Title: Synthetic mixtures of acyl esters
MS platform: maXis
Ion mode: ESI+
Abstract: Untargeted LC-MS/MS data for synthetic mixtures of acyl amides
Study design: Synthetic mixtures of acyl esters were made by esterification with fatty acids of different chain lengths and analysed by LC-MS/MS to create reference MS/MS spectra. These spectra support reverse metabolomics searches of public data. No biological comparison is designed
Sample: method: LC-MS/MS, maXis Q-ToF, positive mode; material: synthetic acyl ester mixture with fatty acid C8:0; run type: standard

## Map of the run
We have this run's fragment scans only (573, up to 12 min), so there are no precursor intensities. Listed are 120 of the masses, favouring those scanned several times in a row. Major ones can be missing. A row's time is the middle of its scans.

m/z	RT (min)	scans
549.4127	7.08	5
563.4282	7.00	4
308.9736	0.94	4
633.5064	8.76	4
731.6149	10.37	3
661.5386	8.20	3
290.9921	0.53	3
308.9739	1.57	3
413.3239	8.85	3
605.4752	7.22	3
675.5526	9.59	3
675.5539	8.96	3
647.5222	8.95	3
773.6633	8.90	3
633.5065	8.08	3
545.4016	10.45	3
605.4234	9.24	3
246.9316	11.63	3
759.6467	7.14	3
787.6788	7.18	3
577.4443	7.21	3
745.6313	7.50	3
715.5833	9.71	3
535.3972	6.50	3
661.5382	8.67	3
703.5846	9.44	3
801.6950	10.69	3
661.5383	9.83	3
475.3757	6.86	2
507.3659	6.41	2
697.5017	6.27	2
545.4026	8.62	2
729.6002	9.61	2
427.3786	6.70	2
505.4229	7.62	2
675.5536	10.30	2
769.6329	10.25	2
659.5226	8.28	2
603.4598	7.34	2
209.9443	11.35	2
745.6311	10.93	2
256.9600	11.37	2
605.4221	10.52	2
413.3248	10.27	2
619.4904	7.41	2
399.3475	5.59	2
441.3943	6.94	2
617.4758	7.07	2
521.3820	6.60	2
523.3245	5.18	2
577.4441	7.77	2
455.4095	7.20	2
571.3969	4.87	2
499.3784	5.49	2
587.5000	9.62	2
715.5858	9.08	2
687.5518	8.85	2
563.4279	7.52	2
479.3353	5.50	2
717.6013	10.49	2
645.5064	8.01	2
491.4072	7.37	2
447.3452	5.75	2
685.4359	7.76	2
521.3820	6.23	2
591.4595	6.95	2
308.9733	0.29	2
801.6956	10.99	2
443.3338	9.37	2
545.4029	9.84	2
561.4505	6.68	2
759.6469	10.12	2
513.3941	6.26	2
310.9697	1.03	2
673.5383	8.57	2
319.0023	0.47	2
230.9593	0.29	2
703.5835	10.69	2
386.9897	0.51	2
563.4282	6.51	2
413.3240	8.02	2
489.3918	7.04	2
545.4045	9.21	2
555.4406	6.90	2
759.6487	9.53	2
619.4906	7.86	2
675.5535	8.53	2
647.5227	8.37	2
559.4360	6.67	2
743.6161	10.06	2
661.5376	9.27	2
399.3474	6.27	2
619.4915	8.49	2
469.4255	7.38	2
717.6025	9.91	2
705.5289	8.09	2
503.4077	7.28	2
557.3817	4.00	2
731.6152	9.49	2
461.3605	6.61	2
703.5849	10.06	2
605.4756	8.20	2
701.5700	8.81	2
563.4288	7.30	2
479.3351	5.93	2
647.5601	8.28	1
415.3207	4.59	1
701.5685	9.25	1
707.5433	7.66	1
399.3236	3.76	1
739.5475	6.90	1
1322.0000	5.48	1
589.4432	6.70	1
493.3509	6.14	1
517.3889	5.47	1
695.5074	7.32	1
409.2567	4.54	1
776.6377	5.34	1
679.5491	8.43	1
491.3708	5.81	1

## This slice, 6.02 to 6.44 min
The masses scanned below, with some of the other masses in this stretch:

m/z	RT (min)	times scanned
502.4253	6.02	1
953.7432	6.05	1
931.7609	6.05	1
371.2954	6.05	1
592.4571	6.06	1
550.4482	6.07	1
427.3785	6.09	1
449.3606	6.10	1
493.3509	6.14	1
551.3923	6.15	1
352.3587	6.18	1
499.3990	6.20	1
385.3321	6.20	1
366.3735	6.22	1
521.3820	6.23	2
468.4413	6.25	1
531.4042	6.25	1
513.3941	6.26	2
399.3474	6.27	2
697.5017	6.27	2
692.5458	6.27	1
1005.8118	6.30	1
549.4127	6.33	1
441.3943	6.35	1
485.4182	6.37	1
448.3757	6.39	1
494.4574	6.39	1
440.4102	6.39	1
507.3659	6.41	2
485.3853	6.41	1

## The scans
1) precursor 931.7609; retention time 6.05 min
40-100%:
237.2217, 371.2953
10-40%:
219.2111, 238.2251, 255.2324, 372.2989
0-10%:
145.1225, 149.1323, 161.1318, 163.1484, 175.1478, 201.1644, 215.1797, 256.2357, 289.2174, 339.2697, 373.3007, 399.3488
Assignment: Low-mass fragments fit 163.1484 C12H19+, 149.1323 C11H17+, 145.1225 C8H17O2+.

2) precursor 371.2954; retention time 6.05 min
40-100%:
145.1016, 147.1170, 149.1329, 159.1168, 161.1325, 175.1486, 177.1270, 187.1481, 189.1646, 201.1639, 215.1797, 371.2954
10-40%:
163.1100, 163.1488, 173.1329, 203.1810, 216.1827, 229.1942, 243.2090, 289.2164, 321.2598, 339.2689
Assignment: Ion formula C25H39O2+; adduct and structure open.
Fragment ions: 371.2954: C25H39O2+ (precursor); 339.2689: C24H35O+ loss of CH4O; 289.2164: C19H29O2+ loss of C6H10; 229.1942: C17H25+ loss of C8H14O2; 215.1797: C16H23+ loss of C9H16O2; 201.1639: C15H21+ loss of C10H18O2; 189.1646: C14H21+ loss of C11H18O2; 187.1481: C14H19+ loss of C11H20O2; 177.1270: C12H17O+ loss of C13H22O; 175.1486: C13H19+ loss of C12H20O2; 173.1329: C13H17+ loss of C12H22O2; 163.1488: C12H19+; 161.1325: C12H17+; 159.1168: C12H15+; 149.1329: C11H17+; 147.1170: C11H15+; 145.1016: C11H13+

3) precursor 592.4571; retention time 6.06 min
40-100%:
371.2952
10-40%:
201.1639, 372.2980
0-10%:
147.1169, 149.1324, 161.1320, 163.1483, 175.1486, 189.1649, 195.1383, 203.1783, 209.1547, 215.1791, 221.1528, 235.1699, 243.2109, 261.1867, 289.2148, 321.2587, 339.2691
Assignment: Tentative composition C35H62NO6+.
Fragment ions: 371.2952: C25H39O2+; 321.2587: C24H33+; 243.2109: C18H27+; 235.1699: C15H23O2+; 221.1528: C14H21O2+; 215.1791: C16H23+; 201.1639: C15H21+; 195.1383: C12H19O2+; 175.1486: C13H19+; 163.1483: C12H19+; 161.1320: C12H17+; 149.1324: C11H17+; 147.1169: C11H15+

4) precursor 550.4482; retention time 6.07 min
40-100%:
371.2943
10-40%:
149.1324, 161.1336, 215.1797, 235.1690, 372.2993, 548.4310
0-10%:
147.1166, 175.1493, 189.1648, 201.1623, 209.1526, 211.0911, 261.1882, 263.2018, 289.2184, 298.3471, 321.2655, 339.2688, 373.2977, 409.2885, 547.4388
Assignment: Low-mass fragments fit 149.1324 C11H17+, 147.1166 C11H15+.

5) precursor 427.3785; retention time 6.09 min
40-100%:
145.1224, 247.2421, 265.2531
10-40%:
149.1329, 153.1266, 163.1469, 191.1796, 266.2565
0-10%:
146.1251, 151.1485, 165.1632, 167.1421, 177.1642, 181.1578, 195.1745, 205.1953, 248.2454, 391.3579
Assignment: [M+H]+ of C26H50O4; a weak lead is 9-pentanoyloxyhenicosanoic acid, CCCCCCCCCCCCC(CCCCCCCC(=O)O)OC(=O)CCCC or something close to it.
Fragment ions: 391.3579: C26H47O2+ loss of 2 H2O; 265.2531: C18H33O+ loss of C8H18O3; 205.1953: C15H25+; 195.1745: C13H23O+; 191.1796: C14H23+; 181.1578: C12H21O+; 177.1642: C13H21+; 167.1421: C11H19O+; 165.1632: C12H21+; 153.1266: C10H17O+; 151.1485: C11H19+; 149.1329: C11H17+; 145.1224: C8H17O2+

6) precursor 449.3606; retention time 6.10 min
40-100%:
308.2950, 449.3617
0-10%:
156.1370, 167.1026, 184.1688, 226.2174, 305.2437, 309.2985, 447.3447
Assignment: Comes out with scan 5, and the two masses fit one molecule, C26H50O4, as [M+H]+ there and [M+Na]+ here. So this ion is probably C26H50NaO4+.

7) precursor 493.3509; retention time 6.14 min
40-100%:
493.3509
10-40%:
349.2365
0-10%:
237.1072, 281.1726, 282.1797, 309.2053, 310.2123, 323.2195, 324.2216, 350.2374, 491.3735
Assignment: Tentative composition C27H50NaO6+.

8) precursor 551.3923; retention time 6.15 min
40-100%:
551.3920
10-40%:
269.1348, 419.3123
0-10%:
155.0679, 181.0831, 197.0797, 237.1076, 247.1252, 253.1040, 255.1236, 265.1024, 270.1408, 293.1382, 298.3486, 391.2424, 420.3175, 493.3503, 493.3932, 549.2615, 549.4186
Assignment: C30H56NaO7+; most likely C30H56O7 as [M+Na]+. No structure assigned.

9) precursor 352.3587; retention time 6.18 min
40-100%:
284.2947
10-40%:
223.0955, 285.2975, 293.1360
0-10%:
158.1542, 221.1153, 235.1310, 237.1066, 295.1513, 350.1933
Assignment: Tentative composition C23H46NO+. A better scan would help confirm this.
Fragment ions: 284.2947: C18H38NO+ loss of C5H8; 158.1542: C9H20NO+ loss of C14H26

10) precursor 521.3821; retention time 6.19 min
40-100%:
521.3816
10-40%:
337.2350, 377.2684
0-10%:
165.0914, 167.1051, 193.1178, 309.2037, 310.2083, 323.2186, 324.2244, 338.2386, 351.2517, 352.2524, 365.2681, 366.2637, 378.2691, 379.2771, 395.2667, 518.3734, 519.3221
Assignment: Tentative composition C29H54NaO6+. A better scan would help confirm this.
Fragment ions: 521.3816: C29H54NaO6+ (precursor); 365.2681: C22H37O4+; 337.2350: C18H34NaO4+ loss of C11H20O2; 323.2186: C17H32NaO4+ loss of C12H22O2; 309.2037: C16H30NaO4+; 167.1051: C8H16NaO2+; 165.0914: C10H13O2+

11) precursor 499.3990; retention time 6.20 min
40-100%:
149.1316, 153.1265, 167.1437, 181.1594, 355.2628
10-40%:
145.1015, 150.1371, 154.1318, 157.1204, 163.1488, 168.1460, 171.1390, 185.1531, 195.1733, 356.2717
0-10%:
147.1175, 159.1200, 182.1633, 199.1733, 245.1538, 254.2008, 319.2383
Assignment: C29H55O6+; most likely C29H54O6 as [M+H]+. No structure assigned. A better scan would help confirm this.
Fragment ions: 245.1538: C16H21O2+; 185.1531: C11H21O2+; 181.1594: C12H21O+; 167.1437: C11H19O+; 163.1488: C12H19+; 153.1265: C10H17O+; 149.1316: C11H17+; 147.1175: C11H15+; 145.1015: C11H13+

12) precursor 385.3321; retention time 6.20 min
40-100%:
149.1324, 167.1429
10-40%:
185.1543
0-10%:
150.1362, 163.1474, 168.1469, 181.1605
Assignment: C23H45O4+; most likely C23H44O4 as [M+H]+. No structure assigned.
Fragment ions: 185.1543: C11H21O2+; 167.1429: C11H19O+; 163.1474: C12H19+; 149.1324: C11H17+

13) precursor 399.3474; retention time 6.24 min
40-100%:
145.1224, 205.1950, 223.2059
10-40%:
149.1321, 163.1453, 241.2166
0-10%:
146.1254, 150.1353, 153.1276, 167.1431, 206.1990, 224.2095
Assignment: Level 2: 3-hydroxy palmitic acid-C8:0 | C24H46O4 | [M+H]+ | CCCCCCCCCCCCCC(CC(=O)O)OC(=O)CCCCCCC Chain isomers are possible.
Fragment ions: 241.2166: C15H29O2+ loss of C9H18O2; 223.2059: C15H27O+ loss of C9H20O3; 205.1950: C15H25+; 167.1431: C11H19O+; 153.1276: C10H17O+; 149.1321: C11H17+; 145.1224: C8H17O2+

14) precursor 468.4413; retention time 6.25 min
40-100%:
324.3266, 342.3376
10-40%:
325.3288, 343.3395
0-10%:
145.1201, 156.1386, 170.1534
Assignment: C29H58NO3+; most likely C29H57NO3 as [M+H]+. No structure assigned.
Fragment ions: 342.3376: C21H44NO2+ loss of C8H14O; 324.3266: C21H42NO+ loss of C8H16O2; 170.1534: C10H20NO+; 156.1386: C9H18NO+

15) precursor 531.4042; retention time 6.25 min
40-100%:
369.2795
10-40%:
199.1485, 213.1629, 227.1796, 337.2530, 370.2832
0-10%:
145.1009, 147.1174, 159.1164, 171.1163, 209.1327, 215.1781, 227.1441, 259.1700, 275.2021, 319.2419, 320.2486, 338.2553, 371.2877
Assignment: Ion formula C33H55O5+; adduct and structure open.
Fragment ions: 369.2795: C25H37O2+ loss of C8H18O3; 259.1700: C17H23O2+; 227.1796: C17H23+; 213.1629: C16H21+; 209.1327: C16H17+; 199.1485: C15H19+; 171.1163: C13H15+; 159.1164: C12H15+; 147.1174: C11H15+; 145.1009: C11H13+

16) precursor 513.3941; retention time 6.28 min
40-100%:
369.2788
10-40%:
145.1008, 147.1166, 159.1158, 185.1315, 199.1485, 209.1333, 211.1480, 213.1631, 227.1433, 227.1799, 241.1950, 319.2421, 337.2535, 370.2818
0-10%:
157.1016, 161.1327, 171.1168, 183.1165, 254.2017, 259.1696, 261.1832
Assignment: Tentative composition C33H53O4+.
Fragment ions: 369.2788: C25H37O2+ loss of C8H16O2; 337.2535: C24H33O+ loss of C9H20O3; 259.1696: C17H23O2+; 241.1950: C18H25+; 227.1799: C17H23+; 227.1433: C16H19O+; 213.1631: C16H21+; 211.1480: C16H19+; 209.1333: C16H17+; 199.1485: C15H19+; 185.1315: C14H17+; 183.1165: C14H15+; 171.1168: C13H15+; 161.1327: C12H17+; 159.1158: C12H15+; 157.1016: C12H13+; 147.1166: C11H15+; 145.1008: C11H13+

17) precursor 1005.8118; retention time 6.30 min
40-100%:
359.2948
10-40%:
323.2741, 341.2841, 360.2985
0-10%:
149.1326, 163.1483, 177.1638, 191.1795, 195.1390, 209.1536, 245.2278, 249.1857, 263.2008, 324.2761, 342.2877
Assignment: Low-mass fragments fit 163.1483 C12H19+, 149.1326 C11H17+.

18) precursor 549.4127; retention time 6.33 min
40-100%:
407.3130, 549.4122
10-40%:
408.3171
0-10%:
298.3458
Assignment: Tentative composition C31H58NaO6+.
Fragment ions: 549.4122: C31H58NaO6+ (precursor); 407.3130: C23H44NaO4+ loss of C8H14O2

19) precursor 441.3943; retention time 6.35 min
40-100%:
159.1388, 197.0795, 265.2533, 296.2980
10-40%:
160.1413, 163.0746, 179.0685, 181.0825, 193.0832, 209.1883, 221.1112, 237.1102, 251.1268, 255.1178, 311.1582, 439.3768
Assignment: Tentative composition C27H53O4+.

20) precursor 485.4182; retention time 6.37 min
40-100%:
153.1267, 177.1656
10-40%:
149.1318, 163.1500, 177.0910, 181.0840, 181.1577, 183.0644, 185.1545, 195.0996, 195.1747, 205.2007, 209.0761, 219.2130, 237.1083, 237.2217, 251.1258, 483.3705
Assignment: Tentative composition C29H57O5+. A better scan would help confirm this.

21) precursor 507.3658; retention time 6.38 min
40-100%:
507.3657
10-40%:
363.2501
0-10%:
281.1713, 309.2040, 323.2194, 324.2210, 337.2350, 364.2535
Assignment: Tentative composition C28H52NaO6+.
Fragment ions: 507.3657: C28H52NaO6+ (precursor); 363.2501: C20H36NaO4+ loss of C8H16O2; 337.2350: C18H34NaO4+ loss of C10H18O2; 323.2194: C17H32NaO4+ loss of C11H20O2; 309.2040: C16H30NaO4+ loss of C12H22O2; 281.1713: C14H26NaO4+

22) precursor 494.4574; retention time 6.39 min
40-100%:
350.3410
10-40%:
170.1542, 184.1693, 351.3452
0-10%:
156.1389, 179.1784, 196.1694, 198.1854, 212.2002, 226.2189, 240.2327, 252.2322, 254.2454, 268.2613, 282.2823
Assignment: C31H60NO3+; most likely C31H59NO3 as [M+H]+. No structure assigned.
Fragment ions: 350.3410: C23H44NO+ loss of C8H16O2; 252.2322: C16H30NO+; 240.2327: C15H30NO+; 212.2002: C13H26NO+; 198.1854: C12H24NO+; 196.1694: C12H22NO+; 184.1693: C11H22NO+; 170.1542: C10H20NO+; 156.1389: C9H18NO+

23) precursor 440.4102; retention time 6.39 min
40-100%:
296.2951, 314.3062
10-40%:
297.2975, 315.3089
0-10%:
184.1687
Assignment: Ion formula C27H54NO3+; adduct and structure open. Class: Fatty Acyls.
Fragment ions: 314.3062: C19H40NO2+ loss of C8H14O; 296.2951: C19H38NO+ loss of C8H16O2; 184.1687: C11H22NO+

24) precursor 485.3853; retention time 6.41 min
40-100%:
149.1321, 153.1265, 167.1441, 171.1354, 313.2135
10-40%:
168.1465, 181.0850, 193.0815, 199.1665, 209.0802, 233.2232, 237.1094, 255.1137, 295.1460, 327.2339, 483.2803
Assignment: Tentative composition C28H53O6+.

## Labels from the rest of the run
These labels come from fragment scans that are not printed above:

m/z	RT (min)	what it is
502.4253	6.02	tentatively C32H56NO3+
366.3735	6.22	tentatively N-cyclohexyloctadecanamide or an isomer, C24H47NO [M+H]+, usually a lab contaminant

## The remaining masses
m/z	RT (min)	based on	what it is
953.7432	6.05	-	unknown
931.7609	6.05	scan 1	unknown
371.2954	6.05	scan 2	C25H39O2+
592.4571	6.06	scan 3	tentatively C35H62NO6+
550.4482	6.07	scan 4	unknown
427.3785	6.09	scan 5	tentatively 9-pentanoyloxyhenicosanoic acid or an isomer, C26H50O4 [M+H]+
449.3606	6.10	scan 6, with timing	probably [M+Na]+ of the molecule that gives 427.3785 (tentatively 9-pentanoyloxyhenicosanoic acid or an isomer)
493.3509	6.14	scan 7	tentatively C27H50NaO6+
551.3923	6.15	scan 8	probably C30H56O7 [M+Na]+
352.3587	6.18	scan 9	tentatively C23H46NO+
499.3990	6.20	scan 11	probably C29H54O6 [M+H]+
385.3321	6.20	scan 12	probably C23H44O4 [M+H]+
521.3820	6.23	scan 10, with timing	probably [M+Na]+ of the molecule that gives 499.3990 (C29H54O6)
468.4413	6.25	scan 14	probably C29H57NO3 [M+H]+
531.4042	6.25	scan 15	C33H55O5+
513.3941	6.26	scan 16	tentatively C33H53O4+
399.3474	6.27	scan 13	putatively 3-hydroxy palmitic acid-C8:0 or an isomer, C24H46O4 [M+H]+
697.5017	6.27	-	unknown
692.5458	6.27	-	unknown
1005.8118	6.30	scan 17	unknown
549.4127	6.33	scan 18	tentatively C31H58NaO6+
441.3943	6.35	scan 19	tentatively C27H53O4+
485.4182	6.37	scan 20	tentatively C29H57O5+
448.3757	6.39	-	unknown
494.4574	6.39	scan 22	probably C31H59NO3 [M+H]+
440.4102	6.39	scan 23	C27H54NO3+
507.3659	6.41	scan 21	tentatively C28H52NaO6+
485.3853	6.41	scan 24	tentatively C28H53O6+

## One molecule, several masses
- At 6.09 min, 2 masses probably come from one molecule, tentatively 9-pentanoyloxyhenicosanoic acid or an isomer (C26H50O4): 427.3785 [M+H]+ and 449.3606 [M+Na]+.
- At 6.20 min, 2 masses probably come from one molecule, C29H54O6: 499.3990 [M+H]+ and 521.3820 [M+Na]+.